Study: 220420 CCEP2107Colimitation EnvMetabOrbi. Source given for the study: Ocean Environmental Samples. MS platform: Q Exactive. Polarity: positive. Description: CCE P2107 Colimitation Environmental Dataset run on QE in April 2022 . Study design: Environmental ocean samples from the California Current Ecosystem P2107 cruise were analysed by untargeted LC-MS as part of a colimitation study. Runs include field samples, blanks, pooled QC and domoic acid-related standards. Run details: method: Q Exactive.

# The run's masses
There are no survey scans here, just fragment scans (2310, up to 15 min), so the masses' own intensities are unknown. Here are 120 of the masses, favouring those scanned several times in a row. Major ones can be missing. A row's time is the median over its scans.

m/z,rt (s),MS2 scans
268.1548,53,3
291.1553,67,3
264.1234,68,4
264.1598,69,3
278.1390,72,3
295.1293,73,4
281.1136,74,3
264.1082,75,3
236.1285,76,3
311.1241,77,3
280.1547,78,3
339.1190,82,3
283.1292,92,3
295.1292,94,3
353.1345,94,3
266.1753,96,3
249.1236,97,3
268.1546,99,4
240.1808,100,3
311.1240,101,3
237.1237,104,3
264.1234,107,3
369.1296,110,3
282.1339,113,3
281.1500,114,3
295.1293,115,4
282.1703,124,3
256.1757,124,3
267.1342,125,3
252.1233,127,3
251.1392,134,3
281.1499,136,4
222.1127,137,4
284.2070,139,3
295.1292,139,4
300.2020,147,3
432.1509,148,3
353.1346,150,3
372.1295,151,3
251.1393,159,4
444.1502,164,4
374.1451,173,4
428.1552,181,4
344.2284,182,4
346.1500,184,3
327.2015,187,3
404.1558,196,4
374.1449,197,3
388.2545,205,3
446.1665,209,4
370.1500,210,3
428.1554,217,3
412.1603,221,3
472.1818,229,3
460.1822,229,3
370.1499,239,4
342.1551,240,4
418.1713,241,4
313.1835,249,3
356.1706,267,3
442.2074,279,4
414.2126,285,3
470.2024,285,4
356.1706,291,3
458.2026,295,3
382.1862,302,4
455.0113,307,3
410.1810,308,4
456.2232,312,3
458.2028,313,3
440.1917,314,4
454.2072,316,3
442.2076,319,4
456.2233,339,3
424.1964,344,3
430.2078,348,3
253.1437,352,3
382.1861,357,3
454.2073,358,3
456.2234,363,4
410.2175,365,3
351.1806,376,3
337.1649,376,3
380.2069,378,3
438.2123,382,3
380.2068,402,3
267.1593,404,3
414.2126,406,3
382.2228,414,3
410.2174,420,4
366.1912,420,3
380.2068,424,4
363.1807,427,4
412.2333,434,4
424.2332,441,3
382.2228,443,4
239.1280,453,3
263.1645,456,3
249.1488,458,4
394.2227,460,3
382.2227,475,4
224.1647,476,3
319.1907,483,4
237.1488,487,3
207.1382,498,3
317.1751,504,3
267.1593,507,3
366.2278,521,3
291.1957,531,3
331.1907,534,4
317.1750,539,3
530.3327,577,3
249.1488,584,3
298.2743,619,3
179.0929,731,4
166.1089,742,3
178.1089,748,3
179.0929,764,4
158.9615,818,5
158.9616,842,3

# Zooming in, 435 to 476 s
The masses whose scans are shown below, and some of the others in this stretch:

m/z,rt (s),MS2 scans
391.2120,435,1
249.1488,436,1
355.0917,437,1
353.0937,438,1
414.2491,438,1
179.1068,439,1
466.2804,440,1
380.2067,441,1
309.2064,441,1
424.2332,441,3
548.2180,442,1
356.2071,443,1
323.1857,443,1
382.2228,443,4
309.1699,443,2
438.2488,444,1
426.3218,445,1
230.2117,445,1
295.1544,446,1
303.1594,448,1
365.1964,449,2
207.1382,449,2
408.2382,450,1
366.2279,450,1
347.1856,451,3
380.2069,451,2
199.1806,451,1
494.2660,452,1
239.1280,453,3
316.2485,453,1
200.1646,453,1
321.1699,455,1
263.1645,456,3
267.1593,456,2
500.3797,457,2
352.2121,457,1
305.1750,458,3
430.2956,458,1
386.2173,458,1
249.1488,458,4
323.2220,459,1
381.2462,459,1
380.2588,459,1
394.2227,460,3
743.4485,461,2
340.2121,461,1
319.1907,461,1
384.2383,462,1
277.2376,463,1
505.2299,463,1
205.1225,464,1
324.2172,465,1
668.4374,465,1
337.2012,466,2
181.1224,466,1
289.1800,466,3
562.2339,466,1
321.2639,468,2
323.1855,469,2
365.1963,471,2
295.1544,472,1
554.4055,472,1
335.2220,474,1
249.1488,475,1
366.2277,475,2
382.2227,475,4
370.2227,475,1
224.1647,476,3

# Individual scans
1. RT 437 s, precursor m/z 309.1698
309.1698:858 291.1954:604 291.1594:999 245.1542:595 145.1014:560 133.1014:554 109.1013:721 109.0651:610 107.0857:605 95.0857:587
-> Ion formula C17H25O5+; adduct and structure open.
Annotated peaks: 309.1698 precursor | 291.1594 C17H23O4+ (H2O lost) | 245.1542 C16H21O2+ (CH2O2 + H2O lost) | 109.1013 C8H13+ | 109.0651 C7H9O+ | 107.0857 C8H11+ | 95.0857 C7H11+

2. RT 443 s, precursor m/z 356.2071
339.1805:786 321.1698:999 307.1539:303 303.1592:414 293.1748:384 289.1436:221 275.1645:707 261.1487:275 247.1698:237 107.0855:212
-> C18H30NO6+; most likely C18H26O6 as [M+NH4]+. No structure assigned.
Annotated peaks: 339.1805 C18H27O6+ (NH3 lost) | 321.1698 C18H25O5+ (H2O + NH3 lost) | 307.1539 C17H23O5+ | 303.1592 C18H23O4+ (2 H2O + NH3 lost) | 293.1748 C17H25O4+ (CH5NO2 lost) | 289.1436 C17H21O4+ | 275.1645 C17H23O3+ | 261.1487 C16H21O3+ | 247.1698 C16H23O2+ | 107.0855 C8H11+

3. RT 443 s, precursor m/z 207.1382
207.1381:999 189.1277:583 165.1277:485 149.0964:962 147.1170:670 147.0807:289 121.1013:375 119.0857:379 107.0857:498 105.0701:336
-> Ion formula C13H19O2+; adduct and structure open.
Annotated peaks: 207.1381 precursor | 189.1277 C13H17O+ (H2O lost) | 165.1277 C11H17O+ (C2H2O lost) | 149.0964 C10H13O+ (C3H6O lost) | 147.1170 C11H15+ (C2H4O2 lost) | 147.0807 C10H11O+ (C3H8O lost) | 119.0857 C9H11+ (C4H8O2 lost) | 107.0857 C8H11+ | 105.0701 C8H9+

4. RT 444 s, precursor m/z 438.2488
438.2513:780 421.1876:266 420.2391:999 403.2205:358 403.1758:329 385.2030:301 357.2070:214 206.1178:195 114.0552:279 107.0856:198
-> Ion formula C23H36NO7+; adduct and structure open.
Annotated peaks: 438.2513 precursor | 420.2391 C23H34NO6+ (H2O lost) | 357.2070 C22H29O4+ | 206.1178 C12H16NO2+ | 107.0856 C8H11+

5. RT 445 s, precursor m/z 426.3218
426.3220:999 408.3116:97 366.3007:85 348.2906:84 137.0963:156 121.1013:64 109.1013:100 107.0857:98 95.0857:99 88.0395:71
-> Ion formula C24H44NO5+; adduct and structure open.
Annotated peaks: 426.3220 precursor | 408.3116 C24H42NO4+ (H2O lost) | 366.3007 C22H40NO3+ (C2H4O2 lost) | 348.2906 C22H38NO2+ (C2H6O3 lost) | 137.0963 C9H13O+ | 109.1013 C8H13+ | 107.0857 C8H11+ | 95.0857 C7H11+ | 88.0395 C3H6NO2+

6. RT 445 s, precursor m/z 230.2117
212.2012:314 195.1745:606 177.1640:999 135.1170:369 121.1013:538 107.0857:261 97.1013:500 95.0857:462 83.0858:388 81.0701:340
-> Ion formula C13H28NO2+; adduct and structure open.
Annotated peaks: 212.2012 C13H26NO+ (H2O lost) | 195.1745 C13H23O+ (H2O + NH3 lost) | 177.1640 C13H21+ (2 H2O + NH3 lost) | 135.1170 C10H15+ | 107.0857 C8H11+ | 97.1013 C7H13+ | 95.0857 C7H11+ | 83.0858 C6H11+ | 81.0701 C6H9+

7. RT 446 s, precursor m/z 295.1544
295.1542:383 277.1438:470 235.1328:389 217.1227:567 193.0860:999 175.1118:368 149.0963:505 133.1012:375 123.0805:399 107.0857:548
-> Ion formula C16H23O5+; adduct and structure open.
Annotated peaks: 295.1542 precursor | 277.1438 C16H21O4+ (H2O lost) | 235.1328 C14H19O3+ (C2H4O2 lost) | 217.1227 C14H17O2+ (C2H6O3 lost) | 193.0860 C11H13O3+ | 175.1118 C12H15O+ | 149.0963 C10H13O+ | 123.0805 C8H11O+ | 107.0857 C8H11+

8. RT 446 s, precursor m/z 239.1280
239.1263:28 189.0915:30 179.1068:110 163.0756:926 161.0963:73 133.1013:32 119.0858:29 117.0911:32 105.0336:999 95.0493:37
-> C13H19O4+; most likely C13H18O4 as [M+H]+. No structure assigned.
Annotated peaks: 239.1263 precursor | 179.1068 C11H15O2+ (C2H4O2 lost) | 163.0756 C10H11O2+ (C3H8O2 lost) | 161.0963 C11H13O+ (C2H6O3 lost) | 105.0336 C7H5O+

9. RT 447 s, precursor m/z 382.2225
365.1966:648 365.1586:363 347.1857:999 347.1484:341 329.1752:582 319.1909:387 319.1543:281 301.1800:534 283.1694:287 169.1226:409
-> C20H32NO6+; most likely C20H28O6 as [M+NH4]+. No structure assigned.
Annotated peaks: 365.1966 C20H29O6+ (NH3 lost) | 347.1857 C20H27O5+ (H2O + NH3 lost) | 329.1752 C20H25O4+ (2 H2O + NH3 lost) | 319.1909 C19H27O4+ (CH5NO2 lost) | 319.1543 C18H23O5+ | 301.1800 C19H25O3+ | 283.1694 C19H23O2+ | 169.1226 C10H17O2+

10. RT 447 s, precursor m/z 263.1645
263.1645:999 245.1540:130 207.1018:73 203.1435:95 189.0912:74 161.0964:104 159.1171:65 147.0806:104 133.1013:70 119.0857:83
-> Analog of Damsin (C=C1C(=O)OC2C1CCC(C)C1CCC(=O)C12C); mass difference +14.0157, +CH2. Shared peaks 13, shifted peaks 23. Formula C16H22O3, [M+H]+. Probably one more CH2 (methylated form or homolog); the site is not known. The scaffold is a hypothesis.
Annotated peaks: 263.1645 precursor | 245.1540 C16H21O2+ (H2O lost) | 203.1435 C14H19O+ (C2H4O2 lost) | 189.0912 C12H13O2+ (C4H10O lost) | 161.0964 C11H13O+ | 159.1171 C12H15+ | 147.0806 C10H11O+ | 119.0857 C9H11+

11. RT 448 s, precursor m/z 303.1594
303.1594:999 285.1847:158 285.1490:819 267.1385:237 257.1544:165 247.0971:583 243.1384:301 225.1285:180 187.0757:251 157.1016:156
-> Ion formula C18H23O4+; adduct and structure open.
Annotated peaks: 303.1594 precursor | 285.1490 C18H21O3+ (H2O lost) | 267.1385 C18H19O2+ (2 H2O lost) | 257.1544 C17H21O2+ (CH2O2 lost) | 247.0971 C14H15O4+ (C4H8 lost) | 243.1384 C16H19O2+ (C2H4O2 lost) | 225.1285 C16H17O+ (C2H6O3 lost) | 187.0757 C12H11O2+ | 157.1016 C12H13+

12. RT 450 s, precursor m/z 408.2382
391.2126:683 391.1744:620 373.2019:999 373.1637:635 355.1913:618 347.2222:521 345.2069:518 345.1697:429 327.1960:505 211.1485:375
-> C22H34NO6+; most likely C22H30O6 as [M+NH4]+. No structure assigned.
Annotated peaks: 391.2126 C22H31O6+ (NH3 lost) | 373.2019 C22H29O5+ (H2O + NH3 lost) | 355.1913 C22H27O4+ (2 H2O + NH3 lost) | 347.2222 C21H31O4+ (CH3NO2 lost) | 345.2069 C21H29O4+ (CH5NO2 lost) | 345.1697 C20H25O5+ | 327.1960 C21H27O3+ | 211.1485 C16H19+

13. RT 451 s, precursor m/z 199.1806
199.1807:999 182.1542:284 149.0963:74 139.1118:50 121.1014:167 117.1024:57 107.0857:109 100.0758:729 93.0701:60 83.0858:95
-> C11H23N2O+; most likely C11H22N2O as [M+H]+. No structure assigned.
Annotated peaks: 199.1807 precursor | 182.1542 C11H20NO+ (NH3 lost) | 139.1118 C9H15O+ (C2H8N2 lost) | 117.1024 C5H13N2O+ (C6H10 lost) | 107.0857 C8H11+ | 100.0758 C5H10NO+ (C6H13N lost) | 93.0701 C7H9+ | 83.0858 C6H11+

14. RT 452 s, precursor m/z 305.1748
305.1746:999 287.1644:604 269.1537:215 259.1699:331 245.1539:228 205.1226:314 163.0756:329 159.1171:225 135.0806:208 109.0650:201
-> Ion formula C18H25O4+; adduct and structure open.
Annotated peaks: 305.1746 precursor | 287.1644 C18H23O3+ (H2O lost) | 269.1537 C18H21O2+ (2 H2O lost) | 259.1699 C17H23O2+ (CH2O2 lost) | 245.1539 C16H21O2+ (C2H4O2 lost) | 205.1226 C13H17O2+ | 163.0756 C10H11O2+ | 159.1171 C12H15+ | 109.0650 C7H9O+

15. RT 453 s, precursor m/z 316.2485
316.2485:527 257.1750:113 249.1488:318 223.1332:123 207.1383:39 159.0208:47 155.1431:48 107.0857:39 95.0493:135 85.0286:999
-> [M+H]+ of CAR 10:0, C17H33NO4 (rule-based lipid annotation).
Annotated peaks: 316.2485 precursor | 257.1750 C14H25O4+ (C3H9N lost) | 155.1431 C10H19O+ | 95.0493 C6H7O+ | 85.0286 C4H5O2+

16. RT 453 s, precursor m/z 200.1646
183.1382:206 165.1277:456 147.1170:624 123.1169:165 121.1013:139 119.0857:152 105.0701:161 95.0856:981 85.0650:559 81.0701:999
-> Ion formula C11H22NO2+; adduct and structure open.
Annotated peaks: 183.1382 C11H19O2+ (NH3 lost) | 165.1277 C11H17O+ (H2O + NH3 lost) | 147.1170 C11H15+ (2 H2O + NH3 lost) | 123.1169 C9H15+ (C2H7NO2 lost) | 119.0857 C9H11+ | 105.0701 C8H9+ | 95.0856 C7H11+ | 85.0650 C5H9O+ | 81.0701 C6H9+

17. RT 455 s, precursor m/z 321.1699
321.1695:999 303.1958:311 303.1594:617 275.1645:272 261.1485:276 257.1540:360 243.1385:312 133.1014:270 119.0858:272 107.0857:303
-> Ion formula C18H25O5+; adduct and structure open.
Annotated peaks: 321.1695 precursor | 303.1594 C18H23O4+ (H2O lost) | 275.1645 C17H23O3+ (CH2O2 lost) | 261.1485 C16H21O3+ (C2H4O2 lost) | 257.1540 C17H21O2+ (CH2O2 + H2O lost) | 243.1385 C16H19O2+ (C2H6O3 lost) | 119.0858 C9H11+ | 107.0857 C8H11+

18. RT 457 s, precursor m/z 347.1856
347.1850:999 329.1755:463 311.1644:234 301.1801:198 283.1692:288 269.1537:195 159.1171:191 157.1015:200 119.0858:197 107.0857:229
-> Ion formula C20H27O5+; adduct and structure open.
Annotated peaks: 347.1850 precursor | 329.1755 C20H25O4+ (H2O lost) | 311.1644 C20H23O3+ (2 H2O lost) | 301.1801 C19H25O3+ (CH2O2 lost) | 283.1692 C19H23O2+ (CH2O2 + H2O lost) | 269.1537 C18H21O2+ (C2H6O3 lost) | 159.1171 C12H15+ | 157.1015 C12H13+ | 119.0858 C9H11+ | 107.0857 C8H11+

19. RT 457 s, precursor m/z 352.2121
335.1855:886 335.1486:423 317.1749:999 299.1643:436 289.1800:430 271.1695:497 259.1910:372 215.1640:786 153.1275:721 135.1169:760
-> Ion formula C19H30NO5+; adduct and structure open.
Annotated peaks: 335.1855 C19H27O5+ (NH3 lost) | 317.1749 C19H25O4+ (H2O + NH3 lost) | 299.1643 C19H23O3+ (2 H2O + NH3 lost) | 289.1800 C18H25O3+ (CH5NO2 lost) | 271.1695 C18H23O2+ | 259.1910 C14H27O4+ (C5H3NO lost) | 215.1640 C12H23O3+ | 153.1275 C10H17O+ | 135.1169 C10H15+

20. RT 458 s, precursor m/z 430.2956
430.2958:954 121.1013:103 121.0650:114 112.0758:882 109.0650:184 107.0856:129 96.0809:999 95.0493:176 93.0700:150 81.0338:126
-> Ion formula C26H40NO4+; adduct and structure open.
Annotated peaks: 430.2958 precursor | 121.0650 C8H9O+ | 112.0758 C6H10NO+ | 109.0650 C7H9O+ | 107.0856 C8H11+ | 96.0809 C6H10N+ | 95.0493 C6H7O+ | 93.0700 C7H9+ | 81.0338 C5H5O+

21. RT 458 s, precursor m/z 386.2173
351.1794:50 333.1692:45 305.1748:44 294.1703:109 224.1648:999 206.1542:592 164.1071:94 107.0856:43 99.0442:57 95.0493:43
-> Ion formula C19H32NO7+; adduct and structure open.
Annotated peaks: 333.1692 C19H25O5+ (2 H2O + NH3 lost) | 305.1748 C18H25O4+ | 294.1703 C16H24NO4+ (C3H8O3 lost) | 224.1648 C13H22NO2+ | 206.1542 C13H20NO+ | 164.1071 C10H14NO+ | 107.0856 C8H11+ | 99.0442 C5H7O2+ | 95.0493 C6H7O+

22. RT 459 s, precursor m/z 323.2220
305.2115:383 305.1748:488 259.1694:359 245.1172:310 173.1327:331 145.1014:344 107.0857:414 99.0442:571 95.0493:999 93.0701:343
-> Ion formula C19H31O4+; adduct and structure open.
Annotated peaks: 305.2115 C19H29O3+ (H2O lost) | 259.1694 C17H23O2+ | 173.1327 C13H17+ | 107.0857 C8H11+ | 99.0442 C5H7O2+ | 95.0493 C6H7O+ | 93.0701 C7H9+

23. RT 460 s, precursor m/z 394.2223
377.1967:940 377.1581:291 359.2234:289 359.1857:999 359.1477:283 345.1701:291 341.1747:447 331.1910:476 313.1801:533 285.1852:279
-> C21H32NO6+; most likely C21H28O6 as [M+NH4]+. No structure assigned.
Annotated peaks: 377.1967 C21H29O6+ (NH3 lost) | 359.1857 C21H27O5+ (H2O + NH3 lost) | 345.1701 C20H25O5+ | 341.1747 C21H25O4+ (2 H2O + NH3 lost) | 331.1910 C20H27O4+ (CH5NO2 lost) | 313.1801 C20H25O3+ | 285.1852 C19H25O2+

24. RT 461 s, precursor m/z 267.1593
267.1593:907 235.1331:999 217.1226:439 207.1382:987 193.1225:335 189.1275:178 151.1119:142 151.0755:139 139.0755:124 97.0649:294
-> Ion formula C15H23O4+; adduct and structure open.
Annotated peaks: 267.1593 precursor | 235.1331 C14H19O3+ (CH4O lost) | 217.1226 C14H17O2+ | 207.1382 C13H19O2+ (C2H4O2 lost) | 193.1225 C12H17O2+ (C3H6O2 lost) | 189.1275 C13H17O+ (C2H6O3 lost) | 151.1119 C10H15O+ | 151.0755 C9H11O2+ | 139.0755 C8H11O2+ | 97.0649 C6H9O+

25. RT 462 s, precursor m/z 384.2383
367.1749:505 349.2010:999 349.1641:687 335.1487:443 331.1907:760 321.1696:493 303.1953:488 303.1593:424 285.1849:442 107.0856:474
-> C20H34NO6+; most likely C20H30O6 as [M+NH4]+. No structure assigned.
Annotated peaks: 349.2010 C20H29O5+ (H2O + NH3 lost) | 331.1907 C20H27O4+ (2 H2O + NH3 lost) | 321.1696 C18H25O5+ | 303.1953 C19H27O3+ | 303.1593 C18H23O4+ | 285.1849 C19H25O2+ | 107.0856 C8H11+

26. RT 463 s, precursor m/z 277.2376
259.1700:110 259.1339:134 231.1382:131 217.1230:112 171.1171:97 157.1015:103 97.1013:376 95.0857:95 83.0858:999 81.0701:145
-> C15H33O4+; most likely C15H32O4 as [M+H]+. No structure assigned.
Annotated peaks: 97.1013 C7H13+ | 95.0857 C7H11+ | 83.0858 C6H11+ | 81.0701 C6H9+

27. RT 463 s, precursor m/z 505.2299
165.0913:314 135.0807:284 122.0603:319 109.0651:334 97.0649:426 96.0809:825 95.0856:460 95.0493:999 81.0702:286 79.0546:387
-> Tentative formulas, best first: C24H33N4O8+, score 0.81. If C24H33N4O8+: fragments: 165.0913 C10H13O2+, 122.0603 C7H8NO+, 109.0651 C7H9O+, 97.0649 C6H9O+, 96.0809 C6H10N+, 95.0856 C7H11+, 95.0493 C6H7O+, 81.0702 C6H9+, 79.0546 C6H7+.

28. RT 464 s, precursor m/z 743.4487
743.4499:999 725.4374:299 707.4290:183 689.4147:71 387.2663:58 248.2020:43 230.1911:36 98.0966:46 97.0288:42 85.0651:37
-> Ion formula probably C41H63N2O10+.
Annotated peaks: 743.4499 precursor | 725.4374 C41H61N2O9+ (H2O lost) | 707.4290 C41H59N2O8+ (2 H2O lost) | 248.2020 C16H26NO+ | 230.1911 C16H24N+ | 98.0966 C6H12N+ | 97.0288 C5H5O2+ | 85.0651 C5H9O+

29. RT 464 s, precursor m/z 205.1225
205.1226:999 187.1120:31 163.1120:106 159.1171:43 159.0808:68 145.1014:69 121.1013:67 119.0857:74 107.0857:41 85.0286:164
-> Ion formula C13H17O2+; adduct and structure open.
Annotated peaks: 205.1226 precursor | 187.1120 C13H15O+ (H2O lost) | 163.1120 C11H15O+ (C2H2O lost) | 159.1171 C12H15+ (CH2O2 lost) | 159.0808 C11H11O+ (C2H6O lost) | 119.0857 C9H11+ (C4H6O2 lost) | 107.0857 C8H11+ (C5H6O2 lost) | 85.0286 C4H5O2+

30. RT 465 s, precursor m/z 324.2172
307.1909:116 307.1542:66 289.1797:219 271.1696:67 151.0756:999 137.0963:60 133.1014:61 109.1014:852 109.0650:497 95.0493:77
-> Ion formula C18H30NO4+; adduct and structure open.
Annotated peaks: 307.1909 C18H27O4+ (NH3 lost) | 289.1797 C18H25O3+ (H2O + NH3 lost) | 271.1696 C18H23O2+ (2 H2O + NH3 lost) | 151.0756 C9H11O2+ | 137.0963 C9H13O+ | 109.1014 C8H13+ | 109.0650 C7H9O+ | 95.0493 C6H7O+

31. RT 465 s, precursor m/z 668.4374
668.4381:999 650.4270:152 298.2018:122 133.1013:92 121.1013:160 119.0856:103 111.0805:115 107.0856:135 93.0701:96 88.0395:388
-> Ion formula C36H62NO10+; adduct and structure open.
Annotated peaks: 668.4381 precursor | 650.4270 C36H60NO9+ (H2O lost) | 298.2018 C16H28NO4+ | 119.0856 C9H11+ | 111.0805 C7H11O+ | 107.0856 C8H11+ | 93.0701 C7H9+ | 88.0395 C3H6NO2+

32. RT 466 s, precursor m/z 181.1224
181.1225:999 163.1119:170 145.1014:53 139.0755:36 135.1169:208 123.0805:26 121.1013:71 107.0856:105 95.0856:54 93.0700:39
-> Putatively Dihydroactinidiolide (C11H16O2, [M+H]+): C1(=O)C=C2C(C)(C)CCCC2(C)O1.
Annotated peaks: 181.1225 precursor | 163.1119 C11H15O+ (H2O lost) | 139.0755 C8H11O2+ (C3H6 lost) | 135.1169 C10H15+ (CH2O2 lost) | 123.0805 C8H11O+ (C3H6O lost) | 107.0856 C8H11+ (C3H6O2 lost) | 95.0856 C7H11+ (C4H6O2 lost) | 93.0700 C7H9+ (C4H8O2 lost)

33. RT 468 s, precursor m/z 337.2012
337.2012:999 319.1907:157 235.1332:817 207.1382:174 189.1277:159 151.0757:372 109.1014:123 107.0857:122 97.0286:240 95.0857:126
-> Ion formula C19H29O5+; adduct and structure open.
Annotated peaks: 337.2012 precursor | 319.1907 C19H27O4+ (H2O lost) | 235.1332 C14H19O3+ | 207.1382 C13H19O2+ | 189.1277 C13H17O+ | 151.0757 C9H11O2+ | 109.1014 C8H13+ | 107.0857 C8H11+ | 97.0286 C5H5O2+ | 95.0857 C7H11+

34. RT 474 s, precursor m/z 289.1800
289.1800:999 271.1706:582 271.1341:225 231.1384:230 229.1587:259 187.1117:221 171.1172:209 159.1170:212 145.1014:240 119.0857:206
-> Ion formula C18H25O3+; adduct and structure open.
Annotated peaks: 289.1800 precursor | 271.1706 C18H23O2+ (H2O lost) | 231.1384 C15H19O2+ (C3H6O lost) | 229.1587 C16H21O+ (C2H4O2 lost) | 187.1117 C13H15O+ | 171.1172 C13H15+ | 159.1170 C12H15+ | 119.0857 C9H11+

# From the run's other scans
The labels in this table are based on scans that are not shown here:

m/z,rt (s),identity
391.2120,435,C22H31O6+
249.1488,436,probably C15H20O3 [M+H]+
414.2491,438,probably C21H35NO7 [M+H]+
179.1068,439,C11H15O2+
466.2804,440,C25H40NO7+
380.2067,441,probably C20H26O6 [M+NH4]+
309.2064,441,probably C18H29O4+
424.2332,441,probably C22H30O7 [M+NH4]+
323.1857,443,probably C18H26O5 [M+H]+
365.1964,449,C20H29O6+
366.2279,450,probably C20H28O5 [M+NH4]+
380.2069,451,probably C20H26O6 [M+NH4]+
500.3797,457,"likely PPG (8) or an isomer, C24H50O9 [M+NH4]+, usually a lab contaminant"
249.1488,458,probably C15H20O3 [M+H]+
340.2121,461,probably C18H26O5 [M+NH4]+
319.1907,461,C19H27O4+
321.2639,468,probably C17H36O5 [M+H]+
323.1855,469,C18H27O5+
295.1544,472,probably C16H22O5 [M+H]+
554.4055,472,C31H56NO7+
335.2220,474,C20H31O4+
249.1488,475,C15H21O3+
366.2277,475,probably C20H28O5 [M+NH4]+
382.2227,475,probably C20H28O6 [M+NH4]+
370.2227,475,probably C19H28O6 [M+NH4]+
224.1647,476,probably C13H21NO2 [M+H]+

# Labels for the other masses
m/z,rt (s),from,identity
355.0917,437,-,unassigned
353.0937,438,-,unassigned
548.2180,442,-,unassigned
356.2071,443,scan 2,probably C18H26O6 [M+NH4]+
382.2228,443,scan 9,probably C20H28O6 [M+NH4]+
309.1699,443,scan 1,C17H25O5+
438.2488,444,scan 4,C23H36NO7+
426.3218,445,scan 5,C24H44NO5+
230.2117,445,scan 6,C13H28NO2+
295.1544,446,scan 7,C16H23O5+
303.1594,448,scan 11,C18H23O4+
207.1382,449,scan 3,C13H19O2+
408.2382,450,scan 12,probably C22H30O6 [M+NH4]+
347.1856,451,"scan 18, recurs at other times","C20H27O5+ (perhaps background, or a peak's tail)"
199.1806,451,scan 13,probably C11H22N2O [M+H]+
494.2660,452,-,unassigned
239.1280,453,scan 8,probably C13H18O4 [M+H]+
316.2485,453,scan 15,"CAR 10:0, C17H33NO4 [M+H]+"
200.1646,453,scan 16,C11H22NO2+
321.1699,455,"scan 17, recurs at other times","C18H25O5+ (perhaps background, or a peak's tail)"
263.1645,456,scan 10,probably C16H22O3 [M+H]+
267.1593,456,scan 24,C15H23O4+
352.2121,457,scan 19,C19H30NO5+
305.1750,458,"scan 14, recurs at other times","C18H25O4+ (perhaps background, or a peak's tail)"
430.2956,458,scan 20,C26H40NO4+
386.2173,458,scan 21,C19H32NO7+
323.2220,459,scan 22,C19H31O4+
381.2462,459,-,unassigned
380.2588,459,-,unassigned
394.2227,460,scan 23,probably C21H28O6 [M+NH4]+
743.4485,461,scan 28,tentatively C41H63N2O10+
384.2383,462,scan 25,probably C20H30O6 [M+NH4]+
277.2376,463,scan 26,probably C15H32O4 [M+H]+
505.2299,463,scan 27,unassigned
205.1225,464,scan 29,C13H17O2+
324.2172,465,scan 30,C18H30NO4+
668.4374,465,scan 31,C36H62NO10+
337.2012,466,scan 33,C19H29O5+
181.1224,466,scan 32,"putatively Dihydroactinidiolide, C11H16O2 [M+H]+"
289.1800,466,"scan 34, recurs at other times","C18H25O3+ (perhaps background, or a peak's tail)"
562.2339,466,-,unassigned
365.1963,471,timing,probably [M+H]+ of the molecule that gives 382.2227 (C20H28O6)

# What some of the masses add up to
- At 475 s, 2 masses probably come from one molecule, C20H28O6: 382.2227 [M+NH4]+ and 365.1963 [M+H]+.